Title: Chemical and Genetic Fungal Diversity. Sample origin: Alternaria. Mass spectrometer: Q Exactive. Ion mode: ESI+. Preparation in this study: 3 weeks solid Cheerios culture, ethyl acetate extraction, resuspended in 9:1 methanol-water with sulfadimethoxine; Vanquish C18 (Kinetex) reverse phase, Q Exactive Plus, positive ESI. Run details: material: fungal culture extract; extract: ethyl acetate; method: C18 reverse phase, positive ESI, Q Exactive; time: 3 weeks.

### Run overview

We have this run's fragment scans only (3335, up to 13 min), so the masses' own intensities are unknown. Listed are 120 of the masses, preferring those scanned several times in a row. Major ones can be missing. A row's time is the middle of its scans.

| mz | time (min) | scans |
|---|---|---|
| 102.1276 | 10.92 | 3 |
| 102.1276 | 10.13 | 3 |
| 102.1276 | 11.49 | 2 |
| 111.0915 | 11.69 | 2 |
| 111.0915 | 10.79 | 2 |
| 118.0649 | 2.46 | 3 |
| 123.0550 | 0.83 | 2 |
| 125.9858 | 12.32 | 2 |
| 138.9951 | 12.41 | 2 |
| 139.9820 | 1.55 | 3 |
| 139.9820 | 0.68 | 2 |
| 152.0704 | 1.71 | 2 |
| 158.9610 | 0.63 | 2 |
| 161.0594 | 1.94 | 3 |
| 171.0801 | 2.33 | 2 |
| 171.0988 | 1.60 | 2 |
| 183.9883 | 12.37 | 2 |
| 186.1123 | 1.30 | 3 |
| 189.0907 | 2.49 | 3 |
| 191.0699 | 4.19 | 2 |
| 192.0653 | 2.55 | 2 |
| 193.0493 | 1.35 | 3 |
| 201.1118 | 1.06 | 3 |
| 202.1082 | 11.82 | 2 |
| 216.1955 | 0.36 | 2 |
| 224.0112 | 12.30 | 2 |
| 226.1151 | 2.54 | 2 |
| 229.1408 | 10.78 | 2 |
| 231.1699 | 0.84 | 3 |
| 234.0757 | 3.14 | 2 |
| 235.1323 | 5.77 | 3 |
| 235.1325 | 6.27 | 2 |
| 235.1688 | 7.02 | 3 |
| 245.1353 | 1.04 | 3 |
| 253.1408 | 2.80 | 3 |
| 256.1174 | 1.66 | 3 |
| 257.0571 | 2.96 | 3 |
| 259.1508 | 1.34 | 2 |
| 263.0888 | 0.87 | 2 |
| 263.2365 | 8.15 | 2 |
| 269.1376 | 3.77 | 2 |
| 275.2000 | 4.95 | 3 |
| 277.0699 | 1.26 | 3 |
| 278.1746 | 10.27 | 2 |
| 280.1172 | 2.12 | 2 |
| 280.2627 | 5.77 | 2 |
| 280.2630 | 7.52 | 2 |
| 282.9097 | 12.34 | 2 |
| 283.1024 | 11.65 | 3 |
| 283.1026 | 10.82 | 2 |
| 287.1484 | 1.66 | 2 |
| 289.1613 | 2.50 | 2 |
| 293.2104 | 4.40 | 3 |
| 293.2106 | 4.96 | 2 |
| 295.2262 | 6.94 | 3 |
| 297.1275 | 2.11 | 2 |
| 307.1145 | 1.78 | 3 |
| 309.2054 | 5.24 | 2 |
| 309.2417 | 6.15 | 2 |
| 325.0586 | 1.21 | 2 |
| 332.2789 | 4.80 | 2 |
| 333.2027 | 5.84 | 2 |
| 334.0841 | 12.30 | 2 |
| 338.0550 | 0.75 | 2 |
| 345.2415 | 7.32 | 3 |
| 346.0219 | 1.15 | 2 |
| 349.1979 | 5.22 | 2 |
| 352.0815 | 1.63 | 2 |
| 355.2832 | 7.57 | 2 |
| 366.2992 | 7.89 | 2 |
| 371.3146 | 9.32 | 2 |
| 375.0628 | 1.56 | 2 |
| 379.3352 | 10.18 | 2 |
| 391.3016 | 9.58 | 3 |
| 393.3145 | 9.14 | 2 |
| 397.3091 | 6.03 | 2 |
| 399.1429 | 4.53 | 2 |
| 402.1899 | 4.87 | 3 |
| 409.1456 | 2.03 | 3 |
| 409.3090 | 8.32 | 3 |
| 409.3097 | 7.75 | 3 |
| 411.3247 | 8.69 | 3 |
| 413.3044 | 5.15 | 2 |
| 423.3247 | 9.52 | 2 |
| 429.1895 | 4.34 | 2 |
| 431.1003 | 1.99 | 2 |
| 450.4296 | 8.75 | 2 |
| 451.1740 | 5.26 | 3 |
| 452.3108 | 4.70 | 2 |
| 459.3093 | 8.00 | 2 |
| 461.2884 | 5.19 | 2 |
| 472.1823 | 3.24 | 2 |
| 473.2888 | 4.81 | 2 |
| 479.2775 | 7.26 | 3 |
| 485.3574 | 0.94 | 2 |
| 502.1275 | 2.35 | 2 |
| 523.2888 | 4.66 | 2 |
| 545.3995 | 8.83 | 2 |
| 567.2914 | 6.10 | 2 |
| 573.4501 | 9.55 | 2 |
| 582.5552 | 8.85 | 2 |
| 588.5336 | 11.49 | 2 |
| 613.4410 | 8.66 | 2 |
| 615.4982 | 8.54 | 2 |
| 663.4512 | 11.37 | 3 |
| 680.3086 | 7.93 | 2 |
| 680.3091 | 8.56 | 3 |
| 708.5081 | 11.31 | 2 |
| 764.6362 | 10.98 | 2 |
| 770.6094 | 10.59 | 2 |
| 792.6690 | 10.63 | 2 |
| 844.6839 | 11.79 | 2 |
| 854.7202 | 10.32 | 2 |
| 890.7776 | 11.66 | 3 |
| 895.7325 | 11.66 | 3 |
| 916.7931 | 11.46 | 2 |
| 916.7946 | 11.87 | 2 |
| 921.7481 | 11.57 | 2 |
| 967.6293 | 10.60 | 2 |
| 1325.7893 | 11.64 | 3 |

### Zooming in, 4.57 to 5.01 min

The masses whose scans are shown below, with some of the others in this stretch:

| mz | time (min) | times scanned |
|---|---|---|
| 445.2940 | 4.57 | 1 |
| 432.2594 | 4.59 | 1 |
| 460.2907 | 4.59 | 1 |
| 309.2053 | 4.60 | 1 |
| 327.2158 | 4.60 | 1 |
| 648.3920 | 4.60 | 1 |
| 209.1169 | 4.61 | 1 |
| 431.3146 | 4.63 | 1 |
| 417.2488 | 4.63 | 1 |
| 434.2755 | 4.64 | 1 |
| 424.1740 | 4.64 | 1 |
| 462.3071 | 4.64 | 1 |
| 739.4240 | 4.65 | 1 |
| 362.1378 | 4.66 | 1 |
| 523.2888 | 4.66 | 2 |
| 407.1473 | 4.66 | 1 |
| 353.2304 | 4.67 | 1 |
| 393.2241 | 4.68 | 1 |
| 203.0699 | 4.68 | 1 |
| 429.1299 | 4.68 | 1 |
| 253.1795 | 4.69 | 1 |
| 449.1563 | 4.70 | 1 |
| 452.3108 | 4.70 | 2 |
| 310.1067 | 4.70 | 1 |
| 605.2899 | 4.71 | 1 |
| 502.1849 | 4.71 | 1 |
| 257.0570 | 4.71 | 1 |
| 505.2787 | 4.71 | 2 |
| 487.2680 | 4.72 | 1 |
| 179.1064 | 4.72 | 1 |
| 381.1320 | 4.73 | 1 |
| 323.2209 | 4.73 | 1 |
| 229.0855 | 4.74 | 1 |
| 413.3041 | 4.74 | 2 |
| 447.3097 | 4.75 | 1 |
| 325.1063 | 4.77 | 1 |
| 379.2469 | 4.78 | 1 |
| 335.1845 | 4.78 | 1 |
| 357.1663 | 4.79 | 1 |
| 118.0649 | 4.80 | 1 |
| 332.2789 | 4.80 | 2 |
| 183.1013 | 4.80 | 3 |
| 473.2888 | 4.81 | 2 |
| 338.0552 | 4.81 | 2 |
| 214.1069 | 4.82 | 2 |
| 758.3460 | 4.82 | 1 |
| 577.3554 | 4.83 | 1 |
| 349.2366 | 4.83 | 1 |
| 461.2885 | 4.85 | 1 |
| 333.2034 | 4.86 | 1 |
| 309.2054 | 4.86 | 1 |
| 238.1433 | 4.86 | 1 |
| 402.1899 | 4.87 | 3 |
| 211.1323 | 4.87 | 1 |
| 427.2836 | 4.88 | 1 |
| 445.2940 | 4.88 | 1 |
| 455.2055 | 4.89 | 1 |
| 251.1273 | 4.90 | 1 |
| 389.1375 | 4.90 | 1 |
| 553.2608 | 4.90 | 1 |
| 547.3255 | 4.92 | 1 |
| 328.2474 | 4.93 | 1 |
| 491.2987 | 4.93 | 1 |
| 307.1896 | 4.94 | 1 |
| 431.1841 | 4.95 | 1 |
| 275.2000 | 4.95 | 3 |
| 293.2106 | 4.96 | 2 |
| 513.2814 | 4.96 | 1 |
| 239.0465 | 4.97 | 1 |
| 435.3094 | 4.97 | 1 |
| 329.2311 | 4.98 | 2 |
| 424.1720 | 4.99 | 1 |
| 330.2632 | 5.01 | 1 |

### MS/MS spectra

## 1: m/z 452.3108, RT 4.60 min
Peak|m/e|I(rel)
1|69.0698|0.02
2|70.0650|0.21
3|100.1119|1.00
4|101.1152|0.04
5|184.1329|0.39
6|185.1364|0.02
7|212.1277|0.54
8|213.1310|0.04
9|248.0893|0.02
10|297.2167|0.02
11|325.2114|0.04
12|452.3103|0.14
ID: C24H42N3O5+; most likely C24H41N3O5 as [M+H]+. No structure assigned. Class: Peptidomimetics.
Peak assignments:
  70.0650 C4H8N+
  100.1119 C6H14N+
  184.1329 C10H18NO2+
  212.1277 C11H18NO3+
  452.3103 C24H42N3O5+ (precursor)

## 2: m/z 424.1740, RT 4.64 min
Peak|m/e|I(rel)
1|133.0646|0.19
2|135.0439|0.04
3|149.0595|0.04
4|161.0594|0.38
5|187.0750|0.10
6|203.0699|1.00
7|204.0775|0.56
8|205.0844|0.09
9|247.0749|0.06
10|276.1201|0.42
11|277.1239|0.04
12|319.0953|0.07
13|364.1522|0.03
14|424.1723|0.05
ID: Composition C24H26NO6+; not identified further. A better scan would help confirm this.
Peak assignments:
  133.0646 C9H9O+
  161.0594 C10H9O2+
  187.0750 C12H11O2+
  203.0699 C12H11O3+
  204.0775 C12H12O3+•
  247.0749 C17H11O2+
  319.0953 C20H15O4+
  424.1723 C24H26NO6+ (precursor)

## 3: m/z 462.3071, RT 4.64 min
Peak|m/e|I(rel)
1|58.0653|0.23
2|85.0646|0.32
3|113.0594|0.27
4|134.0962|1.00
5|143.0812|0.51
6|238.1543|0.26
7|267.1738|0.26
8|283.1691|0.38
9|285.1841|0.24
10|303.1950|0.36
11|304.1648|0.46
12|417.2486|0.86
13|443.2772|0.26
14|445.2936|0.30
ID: Mass differences fit C2H7N to 417.2486. By mass alone: 143.0812 C6H11N2O2+, 134.0962 C9H12N+, 113.0594 C6H9O2+, 85.0646 C5H9O+, 58.0653 C3H8N+. Formula: undetermined. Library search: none.

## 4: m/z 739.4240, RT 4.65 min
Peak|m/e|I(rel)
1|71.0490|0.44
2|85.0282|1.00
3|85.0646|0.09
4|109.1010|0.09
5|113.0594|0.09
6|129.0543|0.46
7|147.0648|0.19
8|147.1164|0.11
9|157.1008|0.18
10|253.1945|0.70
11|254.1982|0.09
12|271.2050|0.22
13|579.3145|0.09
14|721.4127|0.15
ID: Tentatively CC1OC(OC2C(OC3CCC4(C)C(=CCC5C4CCC4(C)C5CC5OC6(CCC(CO)CO6)C(C)C54)C3)OC(CO)C(O)C2O)C(O)C(O)C1O or a related isomer (C39H62O13, [M+H]+). Class: Steroids and steroid derivatives.
Peak assignments:
  71.0490 C4H7O+
  85.0282 C4H5O2+
  85.0646 C5H9O+
  109.1010 C8H13+
  113.0594 C6H9O2+
  129.0543 C6H9O3+
  147.0648 C6H11O4+
  147.1164 C11H15+
  157.1008 C12H13+
  253.1945 C19H25+
  271.2050 C19H27O+
  579.3145 C31H47O10+
  721.4127 C39H61O12+ (loss of H2O)

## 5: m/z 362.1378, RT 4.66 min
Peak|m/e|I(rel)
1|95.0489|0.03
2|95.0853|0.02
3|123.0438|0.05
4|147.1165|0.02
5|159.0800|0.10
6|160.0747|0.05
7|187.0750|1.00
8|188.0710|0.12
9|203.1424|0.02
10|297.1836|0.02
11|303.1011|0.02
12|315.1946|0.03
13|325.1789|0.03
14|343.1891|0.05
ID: Best ion formula, uncertain: C22H20NO4+.
Peak assignments:
  123.0438 C7H7O2+
  159.0800 C11H11O+
  160.0747 C10H10NO+
  187.0750 C12H11O2+
  188.0710 C11H10NO2+

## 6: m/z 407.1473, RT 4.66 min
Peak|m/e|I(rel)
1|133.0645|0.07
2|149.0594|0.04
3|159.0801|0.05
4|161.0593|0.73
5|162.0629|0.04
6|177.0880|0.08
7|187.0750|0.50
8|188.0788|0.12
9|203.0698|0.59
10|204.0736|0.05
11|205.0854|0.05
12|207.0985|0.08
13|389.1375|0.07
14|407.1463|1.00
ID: Best ion formula, uncertain: C24H23O6+.
Peak assignments:
  133.0645 C9H9O+
  149.0594 C9H9O2+
  159.0801 C11H11O+
  161.0593 C10H9O2+
  187.0750 C12H11O2+
  203.0698 C12H11O3+
  205.0854 C12H13O3+
  389.1375 C24H21O5+ (loss of H2O)
  407.1463 C24H23O6+ (precursor)

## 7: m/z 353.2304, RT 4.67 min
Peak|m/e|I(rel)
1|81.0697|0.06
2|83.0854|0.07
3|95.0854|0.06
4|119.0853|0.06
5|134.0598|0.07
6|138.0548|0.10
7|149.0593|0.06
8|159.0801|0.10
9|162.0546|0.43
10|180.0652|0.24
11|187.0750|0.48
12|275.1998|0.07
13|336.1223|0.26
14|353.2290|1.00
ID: By mass alone: 138.0548 C7H8NO2+, 119.0853 C9H11+, 95.0854 C7H11+, 83.0854 C6H11+, 81.0697 C6H9+. Formula: undetermined. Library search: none.

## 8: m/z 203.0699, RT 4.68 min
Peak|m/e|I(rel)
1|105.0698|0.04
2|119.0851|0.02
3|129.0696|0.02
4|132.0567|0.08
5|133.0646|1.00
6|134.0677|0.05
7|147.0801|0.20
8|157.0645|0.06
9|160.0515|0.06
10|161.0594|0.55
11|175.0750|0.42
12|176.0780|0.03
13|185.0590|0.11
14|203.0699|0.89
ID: Composition C12H11O3+; not identified further. A better scan would help confirm this.
Peak assignments:
  133.0646 C9H9O+ (loss of C3H2O2)
  147.0801 C10H11O+ (loss of C2O2)
  157.0645 C11H9O+ (loss of CH2O2)
  161.0594 C10H9O2+ (loss of C2H2O)
  175.0750 C11H11O2+ (loss of CO)
  185.0590 C12H9O2+ (loss of H2O)
  203.0699 C12H11O3+ (precursor)

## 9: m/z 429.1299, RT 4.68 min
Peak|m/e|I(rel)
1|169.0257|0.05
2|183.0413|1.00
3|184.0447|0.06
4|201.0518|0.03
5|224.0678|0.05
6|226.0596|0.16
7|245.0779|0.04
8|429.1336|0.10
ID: Composition C24H22NaO6+; not identified further. This ion alone may not settle the call.
Peak assignments:
  169.0257 C9H6NaO2+
  183.0413 C10H8NaO2+
  226.0596 C12H11NaO3+•
  245.0779 C12H14NaO4+
  429.1336 C24H22NaO6+ (precursor)

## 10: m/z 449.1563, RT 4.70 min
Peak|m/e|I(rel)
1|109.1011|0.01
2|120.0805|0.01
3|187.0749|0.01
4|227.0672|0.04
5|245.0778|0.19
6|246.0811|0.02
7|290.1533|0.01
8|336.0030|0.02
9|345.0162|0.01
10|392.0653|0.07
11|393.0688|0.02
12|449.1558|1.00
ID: C24H26NaO7+; most likely C24H26O7 as [M+Na]+. No structure assigned.
Chance of each structure for C24H26O7 [M+Na]+:
  Agonodepside B, CC=C(C)c1cc(O)c(C)c(O)c1C(=O)Oc1cc(C(C)=CC)c(C(=O)O)c(O)c1C, p=7%
  Aspergiside C, CC=C(C)c1cc(O)c(C)c(O)c1C(=O)Oc1cc2c(c(O)c1C)C(=O)OC2(C)CC, p=4%
  O=C(O)c1ccc(C2CCCOC2OC2OCCCC2c2ccc(C(=O)O)cc2)cc1, p=3%
  not listed, p=86%
Peak assignments:
  187.0749 C12H11O2+
  227.0672 C12H12NaO3+
  245.0778 C12H14NaO4+
  449.1558 C24H26NaO7+ (precursor)

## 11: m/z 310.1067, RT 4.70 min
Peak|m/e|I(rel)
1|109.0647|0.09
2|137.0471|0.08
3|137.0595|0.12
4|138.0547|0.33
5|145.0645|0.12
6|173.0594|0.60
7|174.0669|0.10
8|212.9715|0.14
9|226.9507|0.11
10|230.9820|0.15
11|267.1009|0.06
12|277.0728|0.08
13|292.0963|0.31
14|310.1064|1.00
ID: Composition C18H16NO4+; not identified further.
Peak assignments:
  109.0647 C7H9O+
  137.0471 C7H7NO2+•
  137.0595 C8H9O2+
  138.0547 C7H8NO2+
  145.0645 C10H9O+
  173.0594 C11H9O2+
  174.0669 C11H10O2+•
  267.1009 C17H15O3+ (loss of HNCO)
  277.0728 C17H11NO3+•
  292.0963 C18H14NO3+ (loss of H2O)
  310.1064 C18H16NO4+ (precursor)

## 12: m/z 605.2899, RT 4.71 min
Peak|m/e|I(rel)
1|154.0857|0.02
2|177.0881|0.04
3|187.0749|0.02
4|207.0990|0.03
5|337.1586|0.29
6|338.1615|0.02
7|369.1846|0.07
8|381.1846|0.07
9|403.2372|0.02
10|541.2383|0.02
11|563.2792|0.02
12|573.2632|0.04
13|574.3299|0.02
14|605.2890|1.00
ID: Mass differences fit CH4O to 573.2632. By mass alone: 154.0857 C8H12NO2+. Formula: undetermined. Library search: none.

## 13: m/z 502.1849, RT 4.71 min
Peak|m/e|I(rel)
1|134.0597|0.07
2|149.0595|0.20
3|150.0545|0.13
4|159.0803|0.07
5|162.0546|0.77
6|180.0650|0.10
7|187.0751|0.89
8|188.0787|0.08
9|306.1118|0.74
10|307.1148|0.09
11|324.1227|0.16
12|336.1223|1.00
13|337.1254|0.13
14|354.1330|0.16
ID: Formula candidates: C21H32N3O9S+ 0.10. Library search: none.

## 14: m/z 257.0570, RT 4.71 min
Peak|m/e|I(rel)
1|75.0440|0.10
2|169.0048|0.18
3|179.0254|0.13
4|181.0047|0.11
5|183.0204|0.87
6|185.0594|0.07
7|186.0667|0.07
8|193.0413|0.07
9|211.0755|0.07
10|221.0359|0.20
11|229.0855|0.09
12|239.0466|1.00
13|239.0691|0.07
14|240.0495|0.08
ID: C12H14ClO4+; most likely C12H13ClO4 as [M+H]+. No structure assigned.
Peak assignments:
  75.0440 C3H7O2+
  169.0048 C8H6ClO2+ (loss of C4H8O2)
  179.0254 C10H8ClO+ (loss of C2H6O3)
  181.0047 C9H6ClO2+ (loss of C3H8O2)
  183.0204 C9H8ClO2+ (loss of C3H6O2)
  185.0594 C12H9O2+
  193.0413 C11H10ClO+ (loss of CH2O2 + H2O)
  221.0359 C12H10ClO2+ (loss of 2 H2O)
  239.0466 C12H12ClO3+ (loss of H2O)

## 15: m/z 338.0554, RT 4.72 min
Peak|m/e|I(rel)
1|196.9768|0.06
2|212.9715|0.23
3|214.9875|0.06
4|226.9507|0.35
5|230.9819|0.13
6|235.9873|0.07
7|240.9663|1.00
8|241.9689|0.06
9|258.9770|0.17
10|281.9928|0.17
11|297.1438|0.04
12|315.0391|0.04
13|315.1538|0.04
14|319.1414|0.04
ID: Likely inorganic or metal-containing ion.

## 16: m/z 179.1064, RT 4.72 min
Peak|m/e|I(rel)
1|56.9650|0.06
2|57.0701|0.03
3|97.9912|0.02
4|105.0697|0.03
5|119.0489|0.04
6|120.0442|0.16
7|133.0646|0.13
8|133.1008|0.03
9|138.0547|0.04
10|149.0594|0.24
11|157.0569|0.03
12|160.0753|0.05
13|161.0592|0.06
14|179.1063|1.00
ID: C11H15O2+; most likely C11H14O2 as [M+H]+. No structure assigned.
Peak assignments:
  57.0701 C4H9+
  105.0697 C8H9+ (loss of C3H6O2)
  119.0489 C8H7O+ (loss of C3H8O)
  133.0646 C9H9O+ (loss of C2H6O)
  133.1008 C10H13+ (loss of CH2O2)
  149.0594 C9H9O2+ (loss of C2H6)
  179.1063 C11H15O2+ (precursor)

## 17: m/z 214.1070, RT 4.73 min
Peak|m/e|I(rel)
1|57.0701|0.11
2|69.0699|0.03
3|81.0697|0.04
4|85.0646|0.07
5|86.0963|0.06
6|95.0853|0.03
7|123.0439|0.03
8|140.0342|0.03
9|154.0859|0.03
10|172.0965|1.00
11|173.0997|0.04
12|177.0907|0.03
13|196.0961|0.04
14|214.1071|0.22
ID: Composition C10H16NO4+; not identified further.
Peak assignments:
  57.0701 C4H9+
  85.0646 C5H9O+
  86.0963 C5H12N+
  172.0965 C8H14NO3+ (loss of C2H2O)
  196.0961 C10H14NO3+ (loss of H2O)
  214.1071 C10H16NO4+ (precursor)

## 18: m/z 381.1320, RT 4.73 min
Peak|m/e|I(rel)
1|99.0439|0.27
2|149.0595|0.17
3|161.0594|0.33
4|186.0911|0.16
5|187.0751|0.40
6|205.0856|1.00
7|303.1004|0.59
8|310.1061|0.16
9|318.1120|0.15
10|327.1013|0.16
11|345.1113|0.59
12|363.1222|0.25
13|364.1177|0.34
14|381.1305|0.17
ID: Best ion formula, uncertain: C22H21O6+. This ion alone may not settle the call.
Peak assignments:
  99.0439 C5H7O2+
  149.0595 C9H9O2+
  161.0594 C10H9O2+
  187.0751 C12H11O2+
  205.0856 C12H13O3+
  303.1004 C20H15O3+ (loss of C2H6O3)
  327.1013 C22H15O3+ (loss of 3 H2O)
  345.1113 C22H17O4+ (loss of 2 H2O)
  363.1222 C22H19O5+ (loss of H2O)
  381.1305 C22H21O6+ (precursor)

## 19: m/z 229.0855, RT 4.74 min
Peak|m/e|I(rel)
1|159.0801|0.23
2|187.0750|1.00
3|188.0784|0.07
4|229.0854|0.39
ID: Composition C14H13O3+; not identified further.
Peak assignments:
  159.0801 C11H11O+ (loss of C3H2O2)
  187.0750 C12H11O2+ (loss of C2H2O)
  229.0854 C14H13O3+ (precursor)

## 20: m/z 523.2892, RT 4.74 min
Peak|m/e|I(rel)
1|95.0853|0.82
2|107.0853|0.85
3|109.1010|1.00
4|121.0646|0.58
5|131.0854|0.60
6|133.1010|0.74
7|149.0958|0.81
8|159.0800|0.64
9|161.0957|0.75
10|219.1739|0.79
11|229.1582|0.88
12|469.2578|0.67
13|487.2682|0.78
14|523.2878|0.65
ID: Composition C28H43O9+; not identified further.
Peak assignments:
  95.0853 C7H11+
  107.0853 C8H11+
  109.1010 C8H13+
  121.0646 C8H9O+
  131.0854 C10H11+
  133.1010 C10H13+
  149.0958 C10H13O+
  159.0800 C11H11O+
  161.0957 C11H13O+
  219.1739 C15H23O+
  229.1582 C16H21O+
  469.2578 C28H37O6+ (loss of 3 H2O)
  487.2682 C28H39O7+ (loss of 2 H2O)
  523.2878 C28H43O9+ (precursor)

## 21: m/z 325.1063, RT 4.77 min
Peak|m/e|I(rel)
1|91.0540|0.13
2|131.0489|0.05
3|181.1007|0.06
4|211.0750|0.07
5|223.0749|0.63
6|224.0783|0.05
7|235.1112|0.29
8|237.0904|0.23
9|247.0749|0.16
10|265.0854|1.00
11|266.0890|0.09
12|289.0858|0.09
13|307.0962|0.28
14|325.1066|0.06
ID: Composition C19H17O5+; not identified further.
Peak assignments:
  91.0540 C7H7+
  131.0489 C9H7O+
  181.1007 C14H13+
  211.0750 C14H11O2+
  223.0749 C15H11O2+
  235.1112 C17H15O+ (loss of C2H2O4)
  237.0904 C16H13O2+ (loss of C3H4O3)
  247.0749 C17H11O2+ (loss of C2H6O3)
  265.0854 C17H13O3+ (loss of C2H4O2)
  289.0858 C19H13O3+ (loss of 2 H2O)
  307.0962 C19H15O4+ (loss of H2O)
  325.1066 C19H17O5+ (precursor)

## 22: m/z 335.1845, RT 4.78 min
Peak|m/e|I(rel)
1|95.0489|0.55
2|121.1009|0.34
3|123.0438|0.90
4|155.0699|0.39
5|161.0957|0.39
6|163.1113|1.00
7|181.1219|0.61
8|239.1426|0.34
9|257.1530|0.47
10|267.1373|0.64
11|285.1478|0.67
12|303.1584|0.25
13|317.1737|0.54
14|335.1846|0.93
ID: Composition C19H27O5+; not identified further.
Peak assignments:
  95.0489 C6H7O+
  121.1009 C9H13+
  123.0438 C7H7O2+
  155.0699 C8H11O3+
  161.0957 C11H13O+
  163.1113 C11H15O+
  181.1219 C11H17O2+
  239.1426 C17H19O+
  257.1530 C17H21O2+ (loss of C2H6O3)
  267.1373 C18H19O2+
  285.1478 C18H21O3+
  303.1584 C18H23O4+ (loss of CH4O)
  317.1737 C19H25O4+ (loss of H2O)
  335.1846 C19H27O5+ (precursor)

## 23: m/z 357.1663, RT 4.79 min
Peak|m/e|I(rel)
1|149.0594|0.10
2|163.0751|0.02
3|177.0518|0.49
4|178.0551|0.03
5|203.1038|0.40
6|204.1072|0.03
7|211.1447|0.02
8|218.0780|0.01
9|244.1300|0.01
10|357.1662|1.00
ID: C19H26NaO5+; most likely C19H26O5 as [M+Na]+. No structure assigned.
Peak assignments:
  149.0594 C9H9O2+
  163.0751 C10H11O2+
  177.0518 C8H10NaO3+
  203.1038 C11H16NaO2+
  357.1662 C19H26NaO5+ (precursor)

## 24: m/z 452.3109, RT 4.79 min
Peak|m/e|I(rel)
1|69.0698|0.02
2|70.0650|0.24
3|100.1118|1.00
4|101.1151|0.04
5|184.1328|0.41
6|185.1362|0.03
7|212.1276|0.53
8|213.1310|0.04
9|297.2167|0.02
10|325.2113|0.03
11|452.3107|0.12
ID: C24H42N3O5+; most likely C24H41N3O5 as [M+H]+. No structure assigned.
Peak assignments:
  70.0650 C4H8N+
  100.1118 C6H14N+
  184.1328 C10H18NO2+
  212.1276 C11H18NO3+
  452.3107 C24H42N3O5+ (precursor)

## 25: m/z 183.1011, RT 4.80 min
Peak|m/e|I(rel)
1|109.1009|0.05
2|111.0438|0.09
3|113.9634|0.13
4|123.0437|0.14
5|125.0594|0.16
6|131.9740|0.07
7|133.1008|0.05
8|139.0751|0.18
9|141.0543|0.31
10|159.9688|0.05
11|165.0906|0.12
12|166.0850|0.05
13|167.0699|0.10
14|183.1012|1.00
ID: Composition C10H15O3+; not identified further.
Peak assignments:
  109.1009 C8H13+ (loss of C2H2O3)
  111.0438 C6H7O2+ (loss of C4H8O)
  123.0437 C7H7O2+ (loss of C3H8O)
  125.0594 C7H9O2+ (loss of C3H6O)
  139.0751 C8H11O2+ (loss of C2H4O)
  141.0543 C7H9O3+ (loss of C3H6)
  165.0906 C10H13O2+ (loss of H2O)
  167.0699 C9H11O3+ (loss of CH4)
  183.1012 C10H15O3+ (precursor)

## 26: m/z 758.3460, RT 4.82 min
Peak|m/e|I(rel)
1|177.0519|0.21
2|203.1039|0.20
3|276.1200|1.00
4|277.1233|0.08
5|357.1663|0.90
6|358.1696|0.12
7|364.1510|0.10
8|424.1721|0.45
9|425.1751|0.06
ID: Formula C40H45F2N7O6 ([M+H]+), rings plus double bonds: 21. No structure assigned.

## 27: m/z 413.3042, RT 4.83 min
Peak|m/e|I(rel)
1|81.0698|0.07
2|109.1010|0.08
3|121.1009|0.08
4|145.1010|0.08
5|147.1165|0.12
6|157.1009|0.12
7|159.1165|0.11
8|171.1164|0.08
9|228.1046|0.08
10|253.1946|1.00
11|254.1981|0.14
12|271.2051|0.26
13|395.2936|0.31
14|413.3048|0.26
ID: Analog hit: diosgenin | CC1CCC2(OC1)OC1CC3C4CC=C5CC(O)CCC5(C)C4CCC3(C)C1C2C | [M+H-H2O]+ | delta +15.9949 | +O. That gives C27H41O3+. The formula is firmer than the structure.
Peak assignments:
  81.0698 C6H9+
  109.1010 C8H13+
  121.1009 C9H13+
  145.1010 C11H13+
  147.1165 C11H15+
  157.1009 C12H13+
  159.1165 C12H15+
  171.1164 C13H15+
  253.1946 C19H25+
  271.2051 C19H27O+
  395.2936 C27H39O2+ (loss of H2O)
  413.3048 C27H41O3+ (precursor)

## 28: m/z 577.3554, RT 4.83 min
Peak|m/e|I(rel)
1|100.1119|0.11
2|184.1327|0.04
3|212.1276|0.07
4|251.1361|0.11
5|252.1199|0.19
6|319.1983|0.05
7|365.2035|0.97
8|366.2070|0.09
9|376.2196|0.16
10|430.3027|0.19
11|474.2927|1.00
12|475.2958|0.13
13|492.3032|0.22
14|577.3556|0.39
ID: C28H50N4NaO7+; most likely C28H50N4O7 as [M+Na]+. No structure assigned.
Peak assignments:
  100.1119 C6H14N+
  184.1327 C10H18NO2+
  212.1276 C11H18NO3+
  251.1361 C11H20N2NaO3+
  252.1199 C11H19NNaO4+
  319.1983 C16H28N2NaO3+
  376.2196 C18H31N3NaO4+
  430.3027 C23H41N3NaO3+
  474.2927 C24H41N3NaO5+
  492.3032 C24H43N3NaO6+ (loss of C4H7NO)
  577.3556 C28H50N4NaO7+ (precursor)

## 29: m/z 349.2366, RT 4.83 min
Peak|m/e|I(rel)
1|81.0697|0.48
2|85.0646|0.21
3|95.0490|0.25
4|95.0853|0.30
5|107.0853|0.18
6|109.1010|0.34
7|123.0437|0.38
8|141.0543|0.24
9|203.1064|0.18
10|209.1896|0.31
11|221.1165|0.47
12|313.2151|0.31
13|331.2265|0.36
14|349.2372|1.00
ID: Composition C21H33O4+; not identified further.
Peak assignments:
  81.0697 C6H9+
  85.0646 C5H9O+
  95.0490 C6H7O+
  95.0853 C7H11+
  107.0853 C8H11+
  109.1010 C8H13+
  123.0437 C7H7O2+
  141.0543 C7H9O3+
  203.1064 C13H15O2+
  209.1896 C14H25O+
  221.1165 C13H17O3+
  313.2151 C21H29O2+ (loss of 2 H2O)
  331.2265 C21H31O3+ (loss of H2O)
  349.2372 C21H33O4+ (precursor)

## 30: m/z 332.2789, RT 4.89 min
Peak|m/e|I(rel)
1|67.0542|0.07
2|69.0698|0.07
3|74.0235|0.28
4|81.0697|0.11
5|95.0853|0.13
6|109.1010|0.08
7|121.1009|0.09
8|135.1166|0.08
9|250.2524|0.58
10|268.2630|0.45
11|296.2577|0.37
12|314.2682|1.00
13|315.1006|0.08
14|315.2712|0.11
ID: C18H38NO4+; most likely C18H37NO4 as [M+H]+. No structure assigned.
Chance of each structure for C18H37NO4 [M+H]+:
  Simplifungin, CCCCCCC(O)CCCCCCCCC(O)C(N)C(=O)O, p=10%
  CCCCCCCCCCCCCC(O)CC(O)C(N)C(=O)O (in silico), p=3%
  not listed, p=87%
Peak assignments:
  67.0542 C5H7+
  69.0698 C5H9+
  74.0235 C2H4NO2+
  81.0697 C6H9+
  95.0853 C7H11+
  109.1010 C8H13+
  121.1009 C9H13+
  135.1166 C10H15+
  250.2524 C17H32N+
  268.2630 C17H34NO+ (loss of CH2O2 + H2O)
  296.2577 C18H34NO2+ (loss of 2 H2O)
  314.2682 C18H36NO3+ (loss of H2O)

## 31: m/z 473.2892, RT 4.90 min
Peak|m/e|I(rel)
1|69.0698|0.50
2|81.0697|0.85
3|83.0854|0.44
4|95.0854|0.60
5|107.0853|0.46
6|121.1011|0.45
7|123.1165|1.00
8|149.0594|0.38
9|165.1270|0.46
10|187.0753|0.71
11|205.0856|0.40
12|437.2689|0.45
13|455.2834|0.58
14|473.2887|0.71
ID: Composition C28H41O6+; not identified further.
Peak assignments:
  69.0698 C5H9+
  81.0697 C6H9+
  83.0854 C6H11+
  95.0854 C7H11+
  107.0853 C8H11+
  121.1011 C9H13+
  123.1165 C9H15+
  149.0594 C9H9O2+
  165.1270 C11H17O+
  187.0753 C12H11O2+
  205.0856 C12H13O3+
  437.2689 C28H37O4+ (loss of 2 H2O)
  473.2887 C28H41O6+ (precursor)

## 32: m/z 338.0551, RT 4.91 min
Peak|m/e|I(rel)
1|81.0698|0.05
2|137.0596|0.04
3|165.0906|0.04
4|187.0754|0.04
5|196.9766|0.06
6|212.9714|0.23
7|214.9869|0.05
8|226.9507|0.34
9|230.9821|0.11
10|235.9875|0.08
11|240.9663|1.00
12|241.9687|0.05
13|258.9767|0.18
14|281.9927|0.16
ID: Likely inorganic or metal-containing ion.

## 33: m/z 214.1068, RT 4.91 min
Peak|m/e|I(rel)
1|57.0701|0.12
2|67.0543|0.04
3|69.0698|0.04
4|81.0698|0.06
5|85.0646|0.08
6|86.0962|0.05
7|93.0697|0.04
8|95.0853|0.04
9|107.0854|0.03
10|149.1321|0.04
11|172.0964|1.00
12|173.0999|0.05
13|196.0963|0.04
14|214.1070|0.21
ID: Composition C10H16NO4+; not identified further.
Peak assignments:
  57.0701 C4H9+
  67.0543 C5H7+
  81.0698 C6H9+
  85.0646 C5H9O+
  86.0962 C5H12N+
  93.0697 C7H9+
  172.0964 C8H14NO3+ (loss of C2H2O)
  214.1070 C10H16NO4+ (precursor)

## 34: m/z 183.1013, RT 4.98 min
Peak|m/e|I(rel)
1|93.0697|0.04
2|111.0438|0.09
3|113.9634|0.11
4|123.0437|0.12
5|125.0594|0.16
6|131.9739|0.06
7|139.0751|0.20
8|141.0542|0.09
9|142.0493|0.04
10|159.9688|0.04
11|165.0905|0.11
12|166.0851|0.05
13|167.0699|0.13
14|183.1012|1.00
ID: Composition C10H15O3+; not identified further.
Peak assignments:
  93.0697 C7H9+ (loss of C3H6O3)
  111.0438 C6H7O2+ (loss of C4H8O)
  123.0437 C7H7O2+ (loss of C3H8O)
  125.0594 C7H9O2+ (loss of C3H6O)
  139.0751 C8H11O2+ (loss of C2H4O)
  141.0542 C7H9O3+ (loss of C3H6)
  165.0905 C10H13O2+ (loss of H2O)
  167.0699 C9H11O3+ (loss of CH4)
  183.1012 C10H15O3+ (precursor)

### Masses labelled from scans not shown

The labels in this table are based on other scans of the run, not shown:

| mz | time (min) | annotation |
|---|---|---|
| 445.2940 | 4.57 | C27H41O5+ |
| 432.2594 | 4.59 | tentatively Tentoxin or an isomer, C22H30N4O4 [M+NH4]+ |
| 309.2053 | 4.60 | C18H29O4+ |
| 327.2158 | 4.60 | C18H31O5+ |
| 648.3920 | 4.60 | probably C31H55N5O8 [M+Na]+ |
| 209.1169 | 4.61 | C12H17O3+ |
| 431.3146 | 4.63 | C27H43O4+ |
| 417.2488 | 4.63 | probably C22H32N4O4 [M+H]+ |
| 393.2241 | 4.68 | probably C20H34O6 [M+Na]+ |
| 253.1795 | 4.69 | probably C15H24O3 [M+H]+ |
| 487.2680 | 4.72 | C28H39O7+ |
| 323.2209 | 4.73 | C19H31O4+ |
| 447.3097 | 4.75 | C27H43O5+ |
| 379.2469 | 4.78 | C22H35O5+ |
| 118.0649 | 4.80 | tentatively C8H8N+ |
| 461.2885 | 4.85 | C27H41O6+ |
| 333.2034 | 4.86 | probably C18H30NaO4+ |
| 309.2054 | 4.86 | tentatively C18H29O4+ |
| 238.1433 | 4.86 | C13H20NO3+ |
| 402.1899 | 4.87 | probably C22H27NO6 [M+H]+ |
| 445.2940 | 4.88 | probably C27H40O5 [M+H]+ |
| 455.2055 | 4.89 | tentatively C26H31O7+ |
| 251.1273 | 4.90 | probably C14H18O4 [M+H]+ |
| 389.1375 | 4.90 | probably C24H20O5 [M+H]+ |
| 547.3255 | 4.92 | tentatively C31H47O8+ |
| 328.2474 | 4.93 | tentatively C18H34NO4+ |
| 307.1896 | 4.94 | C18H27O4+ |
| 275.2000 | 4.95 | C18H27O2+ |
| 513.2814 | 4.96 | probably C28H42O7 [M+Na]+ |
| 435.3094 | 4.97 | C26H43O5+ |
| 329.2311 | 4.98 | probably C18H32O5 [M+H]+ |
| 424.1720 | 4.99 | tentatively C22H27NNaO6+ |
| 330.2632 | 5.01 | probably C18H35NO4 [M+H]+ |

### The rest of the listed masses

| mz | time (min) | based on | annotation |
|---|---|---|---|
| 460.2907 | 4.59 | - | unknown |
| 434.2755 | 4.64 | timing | probably [M+NH4]+ of the molecule that gives 417.2488 (C22H32N4O4) |
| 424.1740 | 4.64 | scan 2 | probably C24H26NO6+ |
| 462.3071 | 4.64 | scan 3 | unknown |
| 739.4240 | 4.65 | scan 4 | tentatively CC1OC(OC2C(OC3CCC4(C)C(=CCC5C4CCC4(C)C5CC5OC6(CCC(CO)CO6)C(C)C54)C3)OC(CO)C(O)C2O)C(O)C(O)C1O or an isomer, C39H62O13 [M+H]+ |
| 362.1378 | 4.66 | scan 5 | tentatively C22H20NO4+ |
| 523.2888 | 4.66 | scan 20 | C28H43O9+ |
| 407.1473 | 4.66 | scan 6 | tentatively C24H23O6+ |
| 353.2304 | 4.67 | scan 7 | unknown |
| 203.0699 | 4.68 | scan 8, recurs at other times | probably C12H11O3+ (perhaps background, or a peak's tail) |
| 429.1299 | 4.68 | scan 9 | probably C24H22NaO6+ |
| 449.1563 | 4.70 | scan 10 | probably C24H26O7 [M+Na]+ |
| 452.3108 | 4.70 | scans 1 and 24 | probably C24H41N3O5 [M+H]+ |
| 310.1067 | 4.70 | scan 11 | C18H16NO4+ |
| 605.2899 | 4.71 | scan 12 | unknown |
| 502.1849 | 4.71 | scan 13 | unknown |
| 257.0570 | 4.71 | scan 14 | probably C12H13ClO4 [M+H]+ |
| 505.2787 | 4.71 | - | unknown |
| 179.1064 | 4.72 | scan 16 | probably C11H14O2 [M+H]+ |
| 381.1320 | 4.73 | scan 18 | tentatively C22H21O6+ |
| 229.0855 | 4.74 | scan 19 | C14H13O3+ |
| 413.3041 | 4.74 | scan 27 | C27H41O3+ |
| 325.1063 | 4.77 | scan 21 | C19H17O5+ |
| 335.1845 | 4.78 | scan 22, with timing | probably [M+H]+ of the molecule that gives 357.1663 (C19H26O5) |
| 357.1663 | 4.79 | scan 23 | probably C19H26O5 [M+Na]+ |
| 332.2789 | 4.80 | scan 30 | probably C18H37NO4 [M+H]+ |
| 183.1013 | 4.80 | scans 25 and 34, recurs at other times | C10H15O3+ (perhaps background, or a peak's tail) |
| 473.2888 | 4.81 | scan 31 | C28H41O6+ |
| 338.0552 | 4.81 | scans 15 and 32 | probably an inorganic or metal-containing ion |
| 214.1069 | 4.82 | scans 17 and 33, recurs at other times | C10H16NO4+ (perhaps background, or a peak's tail) |
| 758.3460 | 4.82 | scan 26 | probably C40H45F2N7O6 [M+H]+ |
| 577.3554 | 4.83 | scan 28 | probably C28H50N4O7 [M+Na]+ |
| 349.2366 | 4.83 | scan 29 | C21H33O4+ |
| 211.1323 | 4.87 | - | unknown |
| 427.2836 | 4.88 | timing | probably [M+H-H2O]+ of the molecule that gives 445.2940 (C27H40O5) |
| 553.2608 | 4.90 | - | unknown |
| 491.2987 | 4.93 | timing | probably [M+H]+ of the molecule that gives 513.2814 (C28H42O7) |
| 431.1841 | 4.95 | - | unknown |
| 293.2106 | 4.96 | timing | probably [M+H-2H2O]+ of the molecule that gives 329.2311 (C18H32O5) |
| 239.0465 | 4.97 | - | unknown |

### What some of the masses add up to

- At 4.63 min, 2 masses probably come from one molecule, C22H32N4O4: 417.2488 [M+H]+ and 434.2755 [M+NH4]+.
- At 4.79 min, 2 masses probably come from one molecule, C19H26O5: 357.1663 [M+Na]+ and 335.1845 [M+H]+.
- At 4.88 min, 2 masses probably come from one molecule, C27H40O5: 445.2940 [M+H]+ and 427.2836 [M+H-H2O]+.
- At 4.96 min, 2 masses probably come from one molecule, C28H42O7: 513.2814 [M+Na]+ and 491.2987 [M+H]+.
- At 4.98 min, 2 masses probably come from one molecule, C18H32O5: 329.2311 [M+H]+ and 293.2106 [M+H-2H2O]+.